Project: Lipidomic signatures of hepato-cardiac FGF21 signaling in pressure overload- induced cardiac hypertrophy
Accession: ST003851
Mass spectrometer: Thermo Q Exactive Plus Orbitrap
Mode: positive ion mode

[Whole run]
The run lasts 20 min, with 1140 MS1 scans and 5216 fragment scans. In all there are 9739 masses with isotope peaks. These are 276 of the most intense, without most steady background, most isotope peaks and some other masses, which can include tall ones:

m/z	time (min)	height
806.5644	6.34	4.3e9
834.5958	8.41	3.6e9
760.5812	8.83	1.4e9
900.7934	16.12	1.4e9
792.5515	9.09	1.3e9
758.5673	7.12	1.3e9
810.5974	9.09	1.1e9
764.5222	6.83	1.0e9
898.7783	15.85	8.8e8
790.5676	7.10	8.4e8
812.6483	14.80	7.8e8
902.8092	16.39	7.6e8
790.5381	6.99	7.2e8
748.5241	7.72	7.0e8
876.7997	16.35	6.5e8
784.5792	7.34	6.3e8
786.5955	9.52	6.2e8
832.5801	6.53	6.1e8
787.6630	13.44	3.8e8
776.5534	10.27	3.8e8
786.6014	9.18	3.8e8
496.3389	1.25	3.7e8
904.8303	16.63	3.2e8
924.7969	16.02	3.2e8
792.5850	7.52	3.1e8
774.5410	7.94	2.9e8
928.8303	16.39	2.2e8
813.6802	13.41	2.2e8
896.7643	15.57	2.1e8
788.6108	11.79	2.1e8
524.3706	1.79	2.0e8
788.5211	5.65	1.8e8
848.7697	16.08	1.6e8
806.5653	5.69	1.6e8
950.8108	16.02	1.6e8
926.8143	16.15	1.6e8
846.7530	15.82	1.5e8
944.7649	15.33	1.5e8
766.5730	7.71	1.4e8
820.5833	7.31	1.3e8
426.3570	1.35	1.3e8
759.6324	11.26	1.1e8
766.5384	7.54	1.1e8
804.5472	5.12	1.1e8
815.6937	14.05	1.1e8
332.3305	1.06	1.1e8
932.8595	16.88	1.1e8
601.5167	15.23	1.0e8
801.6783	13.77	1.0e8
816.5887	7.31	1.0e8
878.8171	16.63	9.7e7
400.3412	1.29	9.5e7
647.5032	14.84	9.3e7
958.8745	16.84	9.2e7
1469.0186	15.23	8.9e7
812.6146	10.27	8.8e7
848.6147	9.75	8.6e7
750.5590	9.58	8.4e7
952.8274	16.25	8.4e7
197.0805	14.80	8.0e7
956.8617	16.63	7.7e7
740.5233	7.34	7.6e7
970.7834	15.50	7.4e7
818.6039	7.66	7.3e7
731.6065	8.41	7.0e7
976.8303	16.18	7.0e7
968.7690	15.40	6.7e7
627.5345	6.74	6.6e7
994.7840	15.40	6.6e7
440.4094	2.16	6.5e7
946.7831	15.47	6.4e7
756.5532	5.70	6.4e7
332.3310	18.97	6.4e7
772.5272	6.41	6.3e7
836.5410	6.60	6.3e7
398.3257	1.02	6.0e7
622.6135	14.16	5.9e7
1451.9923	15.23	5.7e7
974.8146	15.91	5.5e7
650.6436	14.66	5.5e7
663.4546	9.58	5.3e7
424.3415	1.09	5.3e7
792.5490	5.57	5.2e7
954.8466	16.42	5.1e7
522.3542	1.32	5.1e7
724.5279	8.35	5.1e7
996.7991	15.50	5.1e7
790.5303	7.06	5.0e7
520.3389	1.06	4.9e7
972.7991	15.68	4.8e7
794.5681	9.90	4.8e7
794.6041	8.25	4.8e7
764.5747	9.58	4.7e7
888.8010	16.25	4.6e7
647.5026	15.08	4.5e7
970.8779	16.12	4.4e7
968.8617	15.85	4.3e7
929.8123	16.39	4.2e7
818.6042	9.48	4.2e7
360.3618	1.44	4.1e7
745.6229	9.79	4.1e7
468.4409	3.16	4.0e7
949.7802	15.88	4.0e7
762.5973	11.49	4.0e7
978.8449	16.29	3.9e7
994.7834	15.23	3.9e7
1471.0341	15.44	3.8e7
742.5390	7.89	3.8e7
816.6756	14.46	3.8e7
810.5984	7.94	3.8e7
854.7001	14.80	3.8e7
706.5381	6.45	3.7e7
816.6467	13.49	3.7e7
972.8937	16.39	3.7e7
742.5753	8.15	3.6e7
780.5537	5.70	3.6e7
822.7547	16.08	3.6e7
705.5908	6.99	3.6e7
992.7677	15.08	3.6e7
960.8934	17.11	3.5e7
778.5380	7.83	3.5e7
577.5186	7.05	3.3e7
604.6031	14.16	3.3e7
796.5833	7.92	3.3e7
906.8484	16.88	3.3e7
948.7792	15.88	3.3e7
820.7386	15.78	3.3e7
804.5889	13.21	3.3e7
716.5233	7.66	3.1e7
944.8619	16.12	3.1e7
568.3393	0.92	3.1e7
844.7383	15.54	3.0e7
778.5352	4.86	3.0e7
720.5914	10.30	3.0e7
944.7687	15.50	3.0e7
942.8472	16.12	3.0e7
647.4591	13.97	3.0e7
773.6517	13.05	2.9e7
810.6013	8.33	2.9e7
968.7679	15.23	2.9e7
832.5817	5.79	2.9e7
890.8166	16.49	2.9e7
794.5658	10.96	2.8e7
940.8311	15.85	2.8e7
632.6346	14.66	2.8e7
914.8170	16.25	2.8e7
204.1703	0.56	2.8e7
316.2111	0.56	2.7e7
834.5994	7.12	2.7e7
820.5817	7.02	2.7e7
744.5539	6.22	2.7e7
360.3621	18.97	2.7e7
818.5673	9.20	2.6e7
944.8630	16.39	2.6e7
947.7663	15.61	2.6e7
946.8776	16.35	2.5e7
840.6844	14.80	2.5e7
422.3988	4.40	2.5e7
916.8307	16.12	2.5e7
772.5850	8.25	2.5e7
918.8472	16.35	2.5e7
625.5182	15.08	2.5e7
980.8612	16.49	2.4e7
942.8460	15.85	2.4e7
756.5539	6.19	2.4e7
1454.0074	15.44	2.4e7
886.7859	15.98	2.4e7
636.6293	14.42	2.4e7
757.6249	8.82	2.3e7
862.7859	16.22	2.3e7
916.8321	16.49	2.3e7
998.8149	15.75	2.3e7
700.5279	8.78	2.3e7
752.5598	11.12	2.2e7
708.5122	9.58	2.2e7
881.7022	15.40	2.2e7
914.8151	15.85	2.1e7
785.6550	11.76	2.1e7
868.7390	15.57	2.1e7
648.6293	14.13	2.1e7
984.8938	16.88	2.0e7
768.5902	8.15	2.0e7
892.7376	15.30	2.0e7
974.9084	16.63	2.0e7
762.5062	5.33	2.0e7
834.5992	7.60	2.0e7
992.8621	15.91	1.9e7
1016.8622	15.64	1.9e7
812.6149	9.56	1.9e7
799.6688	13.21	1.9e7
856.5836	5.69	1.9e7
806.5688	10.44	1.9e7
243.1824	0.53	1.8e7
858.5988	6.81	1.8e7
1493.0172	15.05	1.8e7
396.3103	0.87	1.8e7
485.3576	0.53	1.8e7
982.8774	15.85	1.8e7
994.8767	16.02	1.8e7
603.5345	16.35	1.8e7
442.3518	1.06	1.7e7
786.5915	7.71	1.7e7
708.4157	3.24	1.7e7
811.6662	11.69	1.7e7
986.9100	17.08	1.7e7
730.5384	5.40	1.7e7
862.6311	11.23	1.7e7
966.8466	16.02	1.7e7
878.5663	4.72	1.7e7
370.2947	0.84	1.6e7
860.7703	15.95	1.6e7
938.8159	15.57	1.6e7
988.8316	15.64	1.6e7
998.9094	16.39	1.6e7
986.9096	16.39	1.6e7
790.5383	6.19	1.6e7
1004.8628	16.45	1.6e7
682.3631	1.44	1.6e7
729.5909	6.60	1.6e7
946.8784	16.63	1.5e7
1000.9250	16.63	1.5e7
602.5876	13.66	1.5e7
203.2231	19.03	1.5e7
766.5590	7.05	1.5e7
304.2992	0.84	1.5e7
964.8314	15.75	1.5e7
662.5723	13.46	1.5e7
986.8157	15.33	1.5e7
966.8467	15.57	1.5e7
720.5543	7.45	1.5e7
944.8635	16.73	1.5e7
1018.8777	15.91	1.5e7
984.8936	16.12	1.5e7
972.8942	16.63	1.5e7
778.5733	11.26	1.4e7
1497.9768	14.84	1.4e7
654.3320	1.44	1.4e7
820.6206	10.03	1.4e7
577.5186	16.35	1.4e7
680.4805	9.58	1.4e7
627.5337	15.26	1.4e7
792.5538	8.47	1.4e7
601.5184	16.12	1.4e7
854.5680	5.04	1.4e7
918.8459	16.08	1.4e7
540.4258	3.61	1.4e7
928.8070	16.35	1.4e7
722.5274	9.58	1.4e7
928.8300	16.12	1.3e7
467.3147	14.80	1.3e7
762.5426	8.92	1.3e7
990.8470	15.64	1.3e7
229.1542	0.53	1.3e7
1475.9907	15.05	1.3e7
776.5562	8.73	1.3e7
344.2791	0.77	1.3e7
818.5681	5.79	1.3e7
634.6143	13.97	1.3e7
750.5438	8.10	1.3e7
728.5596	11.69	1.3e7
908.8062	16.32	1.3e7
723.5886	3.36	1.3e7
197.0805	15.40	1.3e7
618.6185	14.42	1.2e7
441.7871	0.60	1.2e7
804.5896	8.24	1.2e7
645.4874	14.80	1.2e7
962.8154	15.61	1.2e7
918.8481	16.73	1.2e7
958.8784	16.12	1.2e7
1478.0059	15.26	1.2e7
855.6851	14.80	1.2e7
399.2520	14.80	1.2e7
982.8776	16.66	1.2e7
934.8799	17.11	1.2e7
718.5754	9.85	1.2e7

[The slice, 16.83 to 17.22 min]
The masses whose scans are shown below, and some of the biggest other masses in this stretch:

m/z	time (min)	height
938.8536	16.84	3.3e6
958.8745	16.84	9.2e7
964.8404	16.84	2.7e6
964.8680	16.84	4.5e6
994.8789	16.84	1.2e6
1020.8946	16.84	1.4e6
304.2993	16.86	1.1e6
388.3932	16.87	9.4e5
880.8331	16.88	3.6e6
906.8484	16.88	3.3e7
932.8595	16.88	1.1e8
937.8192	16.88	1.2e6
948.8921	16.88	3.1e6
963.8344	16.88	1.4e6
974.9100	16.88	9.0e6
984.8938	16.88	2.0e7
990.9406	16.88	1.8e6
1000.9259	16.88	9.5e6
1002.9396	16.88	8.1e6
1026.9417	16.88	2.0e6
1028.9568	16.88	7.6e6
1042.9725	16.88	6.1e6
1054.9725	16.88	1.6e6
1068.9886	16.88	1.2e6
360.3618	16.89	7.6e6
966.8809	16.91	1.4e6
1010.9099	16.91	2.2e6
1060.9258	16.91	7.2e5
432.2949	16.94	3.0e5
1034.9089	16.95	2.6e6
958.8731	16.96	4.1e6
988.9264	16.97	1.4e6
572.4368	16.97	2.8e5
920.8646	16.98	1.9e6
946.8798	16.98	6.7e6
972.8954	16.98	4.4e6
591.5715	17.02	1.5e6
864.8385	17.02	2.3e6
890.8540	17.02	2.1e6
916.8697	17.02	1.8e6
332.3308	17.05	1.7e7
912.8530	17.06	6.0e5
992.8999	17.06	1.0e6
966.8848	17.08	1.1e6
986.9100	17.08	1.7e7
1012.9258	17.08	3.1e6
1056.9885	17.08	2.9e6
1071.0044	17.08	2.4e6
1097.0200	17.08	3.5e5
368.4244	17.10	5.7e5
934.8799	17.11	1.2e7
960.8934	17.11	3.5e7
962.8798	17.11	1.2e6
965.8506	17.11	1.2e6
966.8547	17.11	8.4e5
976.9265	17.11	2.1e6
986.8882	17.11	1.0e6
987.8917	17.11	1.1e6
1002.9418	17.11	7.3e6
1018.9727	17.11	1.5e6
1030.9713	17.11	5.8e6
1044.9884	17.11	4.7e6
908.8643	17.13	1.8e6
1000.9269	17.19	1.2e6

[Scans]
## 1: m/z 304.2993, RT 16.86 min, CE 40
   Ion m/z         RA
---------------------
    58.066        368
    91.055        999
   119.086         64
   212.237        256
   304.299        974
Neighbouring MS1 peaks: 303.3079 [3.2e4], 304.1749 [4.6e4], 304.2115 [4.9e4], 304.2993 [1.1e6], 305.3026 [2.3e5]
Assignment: [M]+ of C21H38N: Benzododecinium, CCCCCCCCCCCC[N+](C)(C)Cc1ccccc1, or an isomer much like it. Confidence 0.97.
Peaks:
  m/z 58.066 C3H8N+
  m/z 91.055 C7H7+
  m/z 119.086 C9H11+
  m/z 212.237 C14H30N+
  m/z 304.299 C21H38N+ (precursor)

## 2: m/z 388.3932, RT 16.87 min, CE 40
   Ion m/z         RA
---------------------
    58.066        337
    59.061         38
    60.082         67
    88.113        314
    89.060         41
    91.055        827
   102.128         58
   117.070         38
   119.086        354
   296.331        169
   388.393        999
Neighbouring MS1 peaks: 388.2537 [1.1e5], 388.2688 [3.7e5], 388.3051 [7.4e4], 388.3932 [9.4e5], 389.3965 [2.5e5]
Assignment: Ion formula C27H50N+; adduct and structure open. Confidence 1.00.
Peaks:
  m/z 58.066 C3H8N+
  m/z 60.082 C3H10N+
  m/z 88.113 C5H14N+
  m/z 91.055 C7H7+
  m/z 102.128 C6H16N+
  m/z 117.070 C9H9+
  m/z 119.086 C9H11+
  m/z 296.331 C20H42N+
  m/z 388.393 C27H50N+ (precursor)

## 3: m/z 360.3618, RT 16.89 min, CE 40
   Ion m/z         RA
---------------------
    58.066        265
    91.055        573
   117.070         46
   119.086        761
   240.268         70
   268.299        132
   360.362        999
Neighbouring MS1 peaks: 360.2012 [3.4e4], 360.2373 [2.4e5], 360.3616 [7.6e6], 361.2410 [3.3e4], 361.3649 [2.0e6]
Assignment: Ion formula C25H46N+; adduct and structure open. Confidence 1.00.
Peaks:
  m/z 58.066 C3H8N+
  m/z 91.055 C7H7+
  m/z 117.070 C9H9+
  m/z 119.086 C9H11+
  m/z 240.268 C16H34N+
  m/z 268.299 C18H38N+
  m/z 360.362 C25H46N+ (precursor)

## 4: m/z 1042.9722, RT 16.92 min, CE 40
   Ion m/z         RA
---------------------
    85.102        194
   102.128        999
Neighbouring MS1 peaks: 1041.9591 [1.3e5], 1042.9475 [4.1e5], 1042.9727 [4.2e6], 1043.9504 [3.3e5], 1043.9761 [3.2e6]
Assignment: Ion formula C67H128NO6+; adduct and structure open. Confidence 0.90. Class: Glycerolipids.
Peaks:
  m/z 85.102 C6H13+

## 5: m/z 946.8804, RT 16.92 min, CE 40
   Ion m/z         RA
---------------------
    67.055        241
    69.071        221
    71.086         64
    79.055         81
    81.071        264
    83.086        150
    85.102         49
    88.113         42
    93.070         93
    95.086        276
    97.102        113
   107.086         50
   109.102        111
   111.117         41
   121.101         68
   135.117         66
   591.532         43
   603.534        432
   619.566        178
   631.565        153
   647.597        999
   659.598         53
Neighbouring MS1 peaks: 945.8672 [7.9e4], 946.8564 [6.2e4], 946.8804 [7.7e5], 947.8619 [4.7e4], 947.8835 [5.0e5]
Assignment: Lipid: TG 57:2 (C60H112O6, [M+NH4]+).
Peaks:
  m/z 67.055 C5H7+
  m/z 69.071 C5H9+
  m/z 71.086 C5H11+
  m/z 79.055 C6H7+
  m/z 81.071 C6H9+
  m/z 83.086 C6H11+
  m/z 85.102 C6H13+
  m/z 88.113 C5H14N+
  m/z 93.070 C7H9+
  m/z 95.086 C7H11+
  m/z 97.102 C7H13+
  m/z 107.086 C8H11+
  m/z 109.102 C8H13+
  m/z 111.117 C8H15+
  m/z 121.101 C9H13+
  m/z 135.117 C10H15+
  m/z 603.534 C39H71O4+
  m/z 619.566 C40H75O4+
  m/z 631.565 C41H75O4+
  m/z 647.597 C42H79O4+
  m/z 659.598 C43H79O4+

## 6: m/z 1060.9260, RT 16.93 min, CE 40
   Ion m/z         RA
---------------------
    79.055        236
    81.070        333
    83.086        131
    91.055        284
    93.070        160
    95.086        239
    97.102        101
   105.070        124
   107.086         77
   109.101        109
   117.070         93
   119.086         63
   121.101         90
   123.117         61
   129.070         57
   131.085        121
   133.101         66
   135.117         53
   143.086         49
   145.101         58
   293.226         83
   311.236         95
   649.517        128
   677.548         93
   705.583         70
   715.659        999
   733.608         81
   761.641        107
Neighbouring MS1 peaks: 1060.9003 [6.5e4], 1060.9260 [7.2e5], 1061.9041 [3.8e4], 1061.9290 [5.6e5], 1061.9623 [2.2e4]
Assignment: Likely formula C69H118O6 ([M+NH4]+, ion C69H122NO6+). Confidence 0.97.
Peaks:
  m/z 79.055 C6H7+
  m/z 81.070 C6H9+
  m/z 83.086 C6H11+
  m/z 91.055 C7H7+
  m/z 93.070 C7H9+
  m/z 95.086 C7H11+
  m/z 97.102 C7H13+
  m/z 105.070 C8H9+
  m/z 107.086 C8H11+
  m/z 109.101 C8H13+
  m/z 117.070 C9H9+
  m/z 119.086 C9H11+
  m/z 121.101 C9H13+
  m/z 123.117 C9H15+
  m/z 129.070 C10H9+
  m/z 131.085 C10H11+
  m/z 133.101 C10H13+
  m/z 135.117 C10H15+
  m/z 143.086 C11H11+
  m/z 145.101 C11H13+
  m/z 293.226 C22H29+
  m/z 311.236 C22H31O+
  m/z 677.548 C45H73O4+
  m/z 705.583 C47H77O4+
  m/z 715.659 C47H87O4+

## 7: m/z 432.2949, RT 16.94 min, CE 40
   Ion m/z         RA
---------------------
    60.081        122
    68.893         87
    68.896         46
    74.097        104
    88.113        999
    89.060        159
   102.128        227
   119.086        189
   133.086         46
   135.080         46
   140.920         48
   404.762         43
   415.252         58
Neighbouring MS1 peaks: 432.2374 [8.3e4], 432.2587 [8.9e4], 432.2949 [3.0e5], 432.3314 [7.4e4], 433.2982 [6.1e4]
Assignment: Formula candidates: C22H42NO7+ 0.72. If C22H42NO7+: fragments: 135.080 C9H11O+, 133.086 C6H13O3+, 119.086 C9H11+, 102.128 C6H16N+, 89.060 C4H9O2+, 88.113 C5H14N+, 74.097 C4H12N+, 60.081 C3H10N+. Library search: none. The spectrum may be mixed.

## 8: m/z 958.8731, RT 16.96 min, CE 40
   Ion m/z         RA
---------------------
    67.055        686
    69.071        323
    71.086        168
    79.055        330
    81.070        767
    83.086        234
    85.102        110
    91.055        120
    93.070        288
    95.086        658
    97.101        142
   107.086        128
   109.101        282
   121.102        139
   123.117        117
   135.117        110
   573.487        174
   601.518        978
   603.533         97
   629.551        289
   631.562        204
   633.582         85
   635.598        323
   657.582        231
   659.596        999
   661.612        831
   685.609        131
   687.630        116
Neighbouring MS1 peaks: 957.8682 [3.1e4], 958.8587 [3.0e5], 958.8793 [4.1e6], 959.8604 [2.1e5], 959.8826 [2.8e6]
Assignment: [M+NH4]+ of TG 58:3, C61H112O6 (rule-based lipid annotation).
Peaks:
  m/z 67.055 C5H7+
  m/z 69.071 C5H9+
  m/z 71.086 C5H11+
  m/z 79.055 C6H7+
  m/z 81.070 C6H9+
  m/z 83.086 C6H11+
  m/z 85.102 C6H13+
  m/z 91.055 C7H7+
  m/z 93.070 C7H9+
  m/z 95.086 C7H11+
  m/z 97.101 C7H13+
  m/z 107.086 C8H11+
  m/z 109.101 C8H13+
  m/z 121.102 C9H13+
  m/z 123.117 C9H15+
  m/z 135.117 C10H15+
  m/z 573.487 C37H65O4+
  m/z 601.518 C39H69O4+
  m/z 603.533 C39H71O4+
  m/z 629.551 C41H73O4+
  m/z 633.582 C41H77O4+
  m/z 635.598 C41H79O4+
  m/z 657.582 C43H77O4+
  m/z 659.596 C43H79O4+
  m/z 661.612 C43H81O4+
  m/z 687.630 C45H83O4+

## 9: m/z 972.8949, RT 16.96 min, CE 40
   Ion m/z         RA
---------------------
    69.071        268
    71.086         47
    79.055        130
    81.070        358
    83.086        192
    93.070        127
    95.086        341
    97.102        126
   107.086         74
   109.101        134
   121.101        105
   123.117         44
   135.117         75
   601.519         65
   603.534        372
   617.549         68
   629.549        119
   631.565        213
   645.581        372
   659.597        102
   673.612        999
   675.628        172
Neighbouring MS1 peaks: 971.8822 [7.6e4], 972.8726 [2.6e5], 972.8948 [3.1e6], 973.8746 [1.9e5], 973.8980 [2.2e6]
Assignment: Lipid: TG 59:3 (C62H114O6, [M+NH4]+). Only the total of carbons and double bonds is known.
Peaks:
  m/z 69.071 C5H9+
  m/z 71.086 C5H11+
  m/z 79.055 C6H7+
  m/z 81.070 C6H9+
  m/z 83.086 C6H11+
  m/z 93.070 C7H9+
  m/z 95.086 C7H11+
  m/z 97.102 C7H13+
  m/z 107.086 C8H11+
  m/z 109.101 C8H13+
  m/z 121.101 C9H13+
  m/z 123.117 C9H15+
  m/z 135.117 C10H15+
  m/z 601.519 C39H69O4+
  m/z 603.534 C39H71O4+
  m/z 617.549 C40H73O4+
  m/z 629.549 C41H73O4+
  m/z 631.565 C41H75O4+
  m/z 645.581 C42H77O4+
  m/z 659.597 C43H79O4+
  m/z 673.612 C44H81O4+
  m/z 675.628 C44H83O4+

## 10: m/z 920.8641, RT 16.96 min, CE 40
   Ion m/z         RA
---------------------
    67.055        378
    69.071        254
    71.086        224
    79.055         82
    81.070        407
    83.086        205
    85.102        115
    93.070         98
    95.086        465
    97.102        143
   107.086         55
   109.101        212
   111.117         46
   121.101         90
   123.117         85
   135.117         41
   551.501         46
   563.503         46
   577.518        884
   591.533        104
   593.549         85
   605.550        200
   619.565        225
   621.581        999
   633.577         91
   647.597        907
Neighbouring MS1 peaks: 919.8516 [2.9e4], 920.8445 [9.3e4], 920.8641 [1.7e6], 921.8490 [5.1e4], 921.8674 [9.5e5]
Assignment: Lipid: TG 55:1 (C58H110O6, [M+NH4]+).
Peaks:
  m/z 67.055 C5H7+
  m/z 69.071 C5H9+
  m/z 71.086 C5H11+
  m/z 79.055 C6H7+
  m/z 81.070 C6H9+
  m/z 83.086 C6H11+
  m/z 85.102 C6H13+
  m/z 93.070 C7H9+
  m/z 95.086 C7H11+
  m/z 97.102 C7H13+
  m/z 107.086 C8H11+
  m/z 109.101 C8H13+
  m/z 111.117 C8H15+
  m/z 121.101 C9H13+
  m/z 123.117 C9H15+
  m/z 135.117 C10H15+
  m/z 563.503 C36H67O4+
  m/z 577.518 C37H69O4+
  m/z 593.549 C38H73O4+
  m/z 605.550 C39H73O4+
  m/z 619.565 C40H75O4+
  m/z 621.581 C40H77O4+
  m/z 647.597 C42H79O4+

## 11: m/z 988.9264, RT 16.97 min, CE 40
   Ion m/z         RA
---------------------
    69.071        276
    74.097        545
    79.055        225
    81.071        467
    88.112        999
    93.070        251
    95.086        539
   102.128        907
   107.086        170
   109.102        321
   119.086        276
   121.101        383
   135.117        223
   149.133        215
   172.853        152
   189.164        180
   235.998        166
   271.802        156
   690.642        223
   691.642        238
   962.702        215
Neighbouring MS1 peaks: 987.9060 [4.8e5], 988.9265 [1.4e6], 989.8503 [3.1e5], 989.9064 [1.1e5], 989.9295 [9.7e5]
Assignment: Best ion formula, uncertain: C63H122NO6+. Confidence 0.85.
Peaks:
  m/z 69.071 C5H9+
  m/z 79.055 C6H7+
  m/z 81.071 C6H9+
  m/z 93.070 C7H9+
  m/z 95.086 C7H11+
  m/z 107.086 C8H11+
  m/z 109.102 C8H13+
  m/z 119.086 C9H11+
  m/z 121.101 C9H13+
  m/z 135.117 C10H15+
  m/z 149.133 C11H17+
  m/z 189.164 C14H21+
  m/z 690.642 C44H84NO4+

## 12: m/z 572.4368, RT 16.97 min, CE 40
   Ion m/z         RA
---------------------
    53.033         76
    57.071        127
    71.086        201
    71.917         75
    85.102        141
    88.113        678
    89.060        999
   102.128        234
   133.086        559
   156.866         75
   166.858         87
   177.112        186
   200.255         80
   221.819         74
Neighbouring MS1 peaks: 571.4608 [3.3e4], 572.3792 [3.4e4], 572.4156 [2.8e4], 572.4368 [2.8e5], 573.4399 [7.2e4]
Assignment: Ion formula C28H62NO10+; adduct and structure open. Confidence 0.98. Class: Organooxygen compounds. A better scan would help confirm this.
Peaks:
  m/z 57.071 C4H9+
  m/z 71.086 C5H11+
  m/z 85.102 C6H13+
  m/z 89.060 C4H9O2+
  m/z 133.086 C6H13O3+
  m/z 177.112 C8H17O4+

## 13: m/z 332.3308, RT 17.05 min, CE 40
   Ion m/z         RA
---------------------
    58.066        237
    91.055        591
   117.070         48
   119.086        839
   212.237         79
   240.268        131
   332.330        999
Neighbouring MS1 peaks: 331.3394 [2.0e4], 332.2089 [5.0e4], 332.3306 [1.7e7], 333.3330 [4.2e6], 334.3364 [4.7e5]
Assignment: Best ion formula, uncertain: C23H42N+. Confidence 0.79.
Peaks:
  m/z 58.066 C3H8N+
  m/z 91.055 C7H7+
  m/z 117.070 C9H9+
  m/z 119.086 C9H11+
  m/z 212.237 C14H30N+
  m/z 240.268 C16H34N+
  m/z 332.330 C23H42N+ (precursor)

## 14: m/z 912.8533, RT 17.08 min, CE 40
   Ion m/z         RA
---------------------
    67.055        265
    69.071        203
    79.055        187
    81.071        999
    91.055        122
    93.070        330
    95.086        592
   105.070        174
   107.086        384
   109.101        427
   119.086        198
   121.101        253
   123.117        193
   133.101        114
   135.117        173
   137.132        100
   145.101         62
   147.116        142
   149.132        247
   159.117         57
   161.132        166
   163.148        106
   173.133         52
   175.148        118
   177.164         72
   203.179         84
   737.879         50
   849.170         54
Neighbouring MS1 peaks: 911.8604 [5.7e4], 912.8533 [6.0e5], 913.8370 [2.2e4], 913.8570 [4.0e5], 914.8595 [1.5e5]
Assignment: Best ion formula, uncertain: C63H110NO2+. Confidence 0.58.
Peaks:
  m/z 67.055 C5H7+
  m/z 69.071 C5H9+
  m/z 79.055 C6H7+
  m/z 81.071 C6H9+
  m/z 91.055 C7H7+
  m/z 93.070 C7H9+
  m/z 95.086 C7H11+
  m/z 105.070 C8H9+
  m/z 107.086 C8H11+
  m/z 109.101 C8H13+
  m/z 119.086 C9H11+
  m/z 121.101 C9H13+
  m/z 123.117 C9H15+
  m/z 133.101 C10H13+
  m/z 135.117 C10H15+
  m/z 137.132 C10H17+
  m/z 147.116 C11H15+
  m/z 149.132 C11H17+
  m/z 159.117 C12H15+
  m/z 161.132 C12H17+
  m/z 163.148 C12H19+
  m/z 173.133 C13H17+
  m/z 175.148 C13H19+
  m/z 177.164 C13H21+
  m/z 203.179 C15H23+
Candidates for C63H106O2 [M+NH4]+, with the chance of each:
  CCCCCCCCC=CCCCCCCCC(=O)OCC=C(C)CCC=C(C)CCC=C(C)CCC=C(C)CCC=C(C)CCC=C(C)CCC=C(C)CCC=C(C)CCC=C(C)C: 0.37
  not listed: 0.63

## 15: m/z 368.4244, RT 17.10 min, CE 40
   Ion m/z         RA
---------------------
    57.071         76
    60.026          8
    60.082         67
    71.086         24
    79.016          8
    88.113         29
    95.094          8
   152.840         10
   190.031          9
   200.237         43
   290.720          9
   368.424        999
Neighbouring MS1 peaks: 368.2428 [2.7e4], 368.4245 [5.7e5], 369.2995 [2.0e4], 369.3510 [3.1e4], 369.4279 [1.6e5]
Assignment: Ion formula C25H54N+; adduct and structure open. Confidence 0.96.
Peaks:
  m/z 57.071 C4H9+
  m/z 60.082 C3H10N+
  m/z 71.086 C5H11+
  m/z 88.113 C5H14N+
  m/z 368.424 C25H54N+ (precursor)

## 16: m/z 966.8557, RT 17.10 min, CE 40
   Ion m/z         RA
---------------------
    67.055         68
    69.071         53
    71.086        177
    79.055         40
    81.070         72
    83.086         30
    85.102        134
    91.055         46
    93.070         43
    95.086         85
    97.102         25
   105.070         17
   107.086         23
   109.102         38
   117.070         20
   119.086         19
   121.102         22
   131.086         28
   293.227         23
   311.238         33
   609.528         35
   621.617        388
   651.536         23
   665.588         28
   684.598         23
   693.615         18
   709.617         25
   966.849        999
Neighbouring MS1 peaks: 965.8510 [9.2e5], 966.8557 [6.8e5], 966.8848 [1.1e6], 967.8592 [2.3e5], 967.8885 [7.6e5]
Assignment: Best ion formula, uncertain: C61H114NaO6+. The spectrum may be mixed.

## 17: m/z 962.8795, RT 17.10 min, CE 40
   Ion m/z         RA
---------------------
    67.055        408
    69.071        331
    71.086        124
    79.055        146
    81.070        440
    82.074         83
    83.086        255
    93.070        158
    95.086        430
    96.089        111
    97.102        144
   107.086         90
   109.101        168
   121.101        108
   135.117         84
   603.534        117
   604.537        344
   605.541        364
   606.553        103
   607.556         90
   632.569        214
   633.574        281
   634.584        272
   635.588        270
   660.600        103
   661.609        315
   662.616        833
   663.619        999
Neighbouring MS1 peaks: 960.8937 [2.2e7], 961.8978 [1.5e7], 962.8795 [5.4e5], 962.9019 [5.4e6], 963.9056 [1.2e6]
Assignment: Small ions: 135.117 C10H15+, 121.101 C9H13+, 109.101 C8H13+, 107.086 C8H11+, 97.102 C7H13+, 95.086 C7H11+, 93.070 C7H9+, 83.086 C6H11+, 81.070 C6H9+, 79.055 C6H7+, 71.086 C5H11+, 69.071 C5H9+, 67.055 C5H7+. No formula scored well. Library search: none. The spectrum may be mixed.

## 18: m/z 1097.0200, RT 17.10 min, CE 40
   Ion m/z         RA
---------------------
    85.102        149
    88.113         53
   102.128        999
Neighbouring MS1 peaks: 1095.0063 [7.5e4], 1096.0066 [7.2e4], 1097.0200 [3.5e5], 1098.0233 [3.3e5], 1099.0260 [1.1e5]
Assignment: Best ion formula, uncertain: C71H134NO6+. Confidence 0.56.
Peaks:
  m/z 85.102 C6H13+

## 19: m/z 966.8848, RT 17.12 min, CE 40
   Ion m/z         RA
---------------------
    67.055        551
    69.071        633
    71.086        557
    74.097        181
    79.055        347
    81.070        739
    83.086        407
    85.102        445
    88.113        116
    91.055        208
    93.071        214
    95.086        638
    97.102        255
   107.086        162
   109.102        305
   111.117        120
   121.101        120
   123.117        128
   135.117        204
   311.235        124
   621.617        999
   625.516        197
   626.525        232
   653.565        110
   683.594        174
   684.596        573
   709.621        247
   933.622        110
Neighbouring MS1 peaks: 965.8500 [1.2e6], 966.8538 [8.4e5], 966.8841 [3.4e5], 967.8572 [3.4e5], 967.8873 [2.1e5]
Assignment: Best ion formula, uncertain: C63H116NO5+. This ion alone may not settle the call. Confidence 0.84. The spectrum may be mixed.
Peaks:
  m/z 67.055 C5H7+
  m/z 69.071 C5H9+
  m/z 71.086 C5H11+
  m/z 74.097 C4H12N+
  m/z 79.055 C6H7+
  m/z 81.070 C6H9+
  m/z 83.086 C6H11+
  m/z 85.102 C6H13+
  m/z 88.113 C5H14N+
  m/z 91.055 C7H7+
  m/z 93.071 C7H9+
  m/z 95.086 C7H11+
  m/z 97.102 C7H13+
  m/z 107.086 C8H11+
  m/z 109.102 C8H13+
  m/z 111.117 C8H15+
  m/z 121.101 C9H13+
  m/z 123.117 C9H15+
  m/z 135.117 C10H15+
  m/z 621.617 C41H81O3+
  m/z 684.596 C44H78NO4+

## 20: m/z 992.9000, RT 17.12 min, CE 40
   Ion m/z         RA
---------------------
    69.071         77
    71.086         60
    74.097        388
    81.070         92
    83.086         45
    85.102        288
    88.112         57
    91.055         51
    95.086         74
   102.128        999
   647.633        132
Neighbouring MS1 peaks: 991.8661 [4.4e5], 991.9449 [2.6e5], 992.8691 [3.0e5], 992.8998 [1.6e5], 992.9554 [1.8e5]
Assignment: Best ion formula, uncertain: C65H118NO5+. This ion alone may not settle the call. Confidence 0.59. The spectrum may be mixed.
Peaks:
  m/z 69.071 C5H9+
  m/z 71.086 C5H11+
  m/z 74.097 C4H12N+
  m/z 81.070 C6H9+
  m/z 83.086 C6H11+
  m/z 85.102 C6H13+
  m/z 88.112 C5H14N+
  m/z 91.055 C7H7+
  m/z 95.086 C7H11+
  m/z 102.128 C6H16N+
  m/z 647.633 C43H83O3+

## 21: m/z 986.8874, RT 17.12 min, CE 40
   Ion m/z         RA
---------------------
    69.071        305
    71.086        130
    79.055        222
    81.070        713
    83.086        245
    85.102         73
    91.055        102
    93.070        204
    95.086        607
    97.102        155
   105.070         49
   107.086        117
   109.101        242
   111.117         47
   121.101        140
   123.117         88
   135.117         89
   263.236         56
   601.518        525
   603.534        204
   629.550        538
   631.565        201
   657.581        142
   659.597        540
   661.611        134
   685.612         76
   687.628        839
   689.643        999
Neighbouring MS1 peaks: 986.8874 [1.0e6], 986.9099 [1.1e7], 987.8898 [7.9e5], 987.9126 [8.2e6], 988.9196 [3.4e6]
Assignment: Small ions: 135.117 C10H15+, 123.117 C9H15+, 121.101 C9H13+, 109.101 C8H13+, 107.086 C8H11+, 97.102 C7H13+, 95.086 C7H11+, 93.070 C7H9+, 91.055 C7H7+, 85.102 C6H13+, 83.086 C6H11+, 81.070 C6H9+, 79.055 C6H7+, 71.086 C5H11+, 69.071 C5H9+. No formula scored well. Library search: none. The spectrum may be mixed.

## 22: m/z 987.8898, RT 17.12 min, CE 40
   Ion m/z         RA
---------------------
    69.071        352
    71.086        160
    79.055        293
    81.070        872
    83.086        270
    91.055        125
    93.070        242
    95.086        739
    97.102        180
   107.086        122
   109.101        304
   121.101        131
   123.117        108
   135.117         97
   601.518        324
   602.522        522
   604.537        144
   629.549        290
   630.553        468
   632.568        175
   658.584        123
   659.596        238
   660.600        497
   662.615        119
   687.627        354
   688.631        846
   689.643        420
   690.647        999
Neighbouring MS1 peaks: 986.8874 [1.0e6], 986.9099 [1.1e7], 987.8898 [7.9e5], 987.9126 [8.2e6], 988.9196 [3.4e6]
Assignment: Small ions: 135.117 C10H15+, 123.117 C9H15+, 121.101 C9H13+, 109.101 C8H13+, 107.086 C8H11+, 97.102 C7H13+, 95.086 C7H11+, 93.070 C7H9+, 91.055 C7H7+, 83.086 C6H11+, 81.070 C6H9+, 79.055 C6H7+, 71.086 C5H11+, 69.071 C5H9+. No formula scored well. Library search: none. The spectrum may be mixed.

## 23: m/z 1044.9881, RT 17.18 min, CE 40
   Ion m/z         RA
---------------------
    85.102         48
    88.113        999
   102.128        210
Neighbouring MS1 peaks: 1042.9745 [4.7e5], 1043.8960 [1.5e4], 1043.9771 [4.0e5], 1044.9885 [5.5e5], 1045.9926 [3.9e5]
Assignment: Best ion formula, uncertain: C67H130NO6+. A better scan would help confirm this. Confidence 0.70.
Peaks:
  m/z 85.102 C6H13+

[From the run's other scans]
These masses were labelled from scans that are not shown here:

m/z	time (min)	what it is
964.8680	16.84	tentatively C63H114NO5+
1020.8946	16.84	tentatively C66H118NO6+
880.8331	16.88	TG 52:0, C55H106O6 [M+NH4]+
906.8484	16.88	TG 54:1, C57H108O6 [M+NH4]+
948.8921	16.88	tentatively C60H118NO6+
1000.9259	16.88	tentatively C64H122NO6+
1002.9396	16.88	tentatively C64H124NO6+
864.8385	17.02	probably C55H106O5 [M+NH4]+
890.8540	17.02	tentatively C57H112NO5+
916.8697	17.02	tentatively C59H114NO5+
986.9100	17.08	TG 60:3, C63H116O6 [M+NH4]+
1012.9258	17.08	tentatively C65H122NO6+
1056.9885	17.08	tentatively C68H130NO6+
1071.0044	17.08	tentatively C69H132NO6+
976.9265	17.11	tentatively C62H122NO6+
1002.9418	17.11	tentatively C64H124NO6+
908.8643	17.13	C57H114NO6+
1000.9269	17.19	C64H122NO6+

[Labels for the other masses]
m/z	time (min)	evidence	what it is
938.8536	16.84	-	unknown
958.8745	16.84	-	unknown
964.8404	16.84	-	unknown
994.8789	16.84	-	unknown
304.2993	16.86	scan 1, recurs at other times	Benzododecinium or an isomer, C21H38N [M]+, usually a lab contaminant (perhaps background, or a peak's tail)
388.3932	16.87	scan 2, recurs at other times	C27H50N+ (perhaps background, or a peak's tail)
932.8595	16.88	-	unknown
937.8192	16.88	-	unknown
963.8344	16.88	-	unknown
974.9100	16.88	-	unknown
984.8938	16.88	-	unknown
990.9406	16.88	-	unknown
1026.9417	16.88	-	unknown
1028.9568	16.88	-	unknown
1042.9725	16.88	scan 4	C67H128NO6+
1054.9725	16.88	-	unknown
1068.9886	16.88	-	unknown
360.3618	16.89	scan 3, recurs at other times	C25H46N+ (perhaps background, or a peak's tail)
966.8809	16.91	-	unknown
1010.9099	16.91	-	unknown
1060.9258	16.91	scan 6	probably C69H118O6 [M+NH4]+
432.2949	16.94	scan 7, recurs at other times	unknown (perhaps background, or a peak's tail)
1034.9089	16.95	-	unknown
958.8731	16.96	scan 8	TG 58:3, C61H112O6 [M+NH4]+
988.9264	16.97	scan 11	tentatively C63H122NO6+
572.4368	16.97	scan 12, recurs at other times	probably C28H62NO10+ (perhaps background, or a peak's tail)
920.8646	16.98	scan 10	TG 55:1, C58H110O6 [M+NH4]+
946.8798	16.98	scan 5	TG 57:2, C60H112O6 [M+NH4]+
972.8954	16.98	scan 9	TG 59:3, C62H114O6 [M+NH4]+
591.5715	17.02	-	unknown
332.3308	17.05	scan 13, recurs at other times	tentatively C23H42N+ (perhaps background, or a peak's tail)
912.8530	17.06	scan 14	tentatively C63H110NO2+
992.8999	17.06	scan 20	tentatively C65H118NO5+ (the spectrum may be mixed)
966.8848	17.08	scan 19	tentatively C63H116NO5+ (the spectrum may be mixed)
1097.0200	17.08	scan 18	tentatively C71H134NO6+
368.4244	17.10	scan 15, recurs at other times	C25H54N+ (perhaps background, or a peak's tail)
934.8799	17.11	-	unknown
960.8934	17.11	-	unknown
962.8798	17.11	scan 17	unknown
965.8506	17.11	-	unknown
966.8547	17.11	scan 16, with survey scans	probably an isotope peak of 965.8506
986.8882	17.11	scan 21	unknown
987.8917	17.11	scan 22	unknown
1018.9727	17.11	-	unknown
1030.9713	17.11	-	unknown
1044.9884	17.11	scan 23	tentatively C67H130NO6+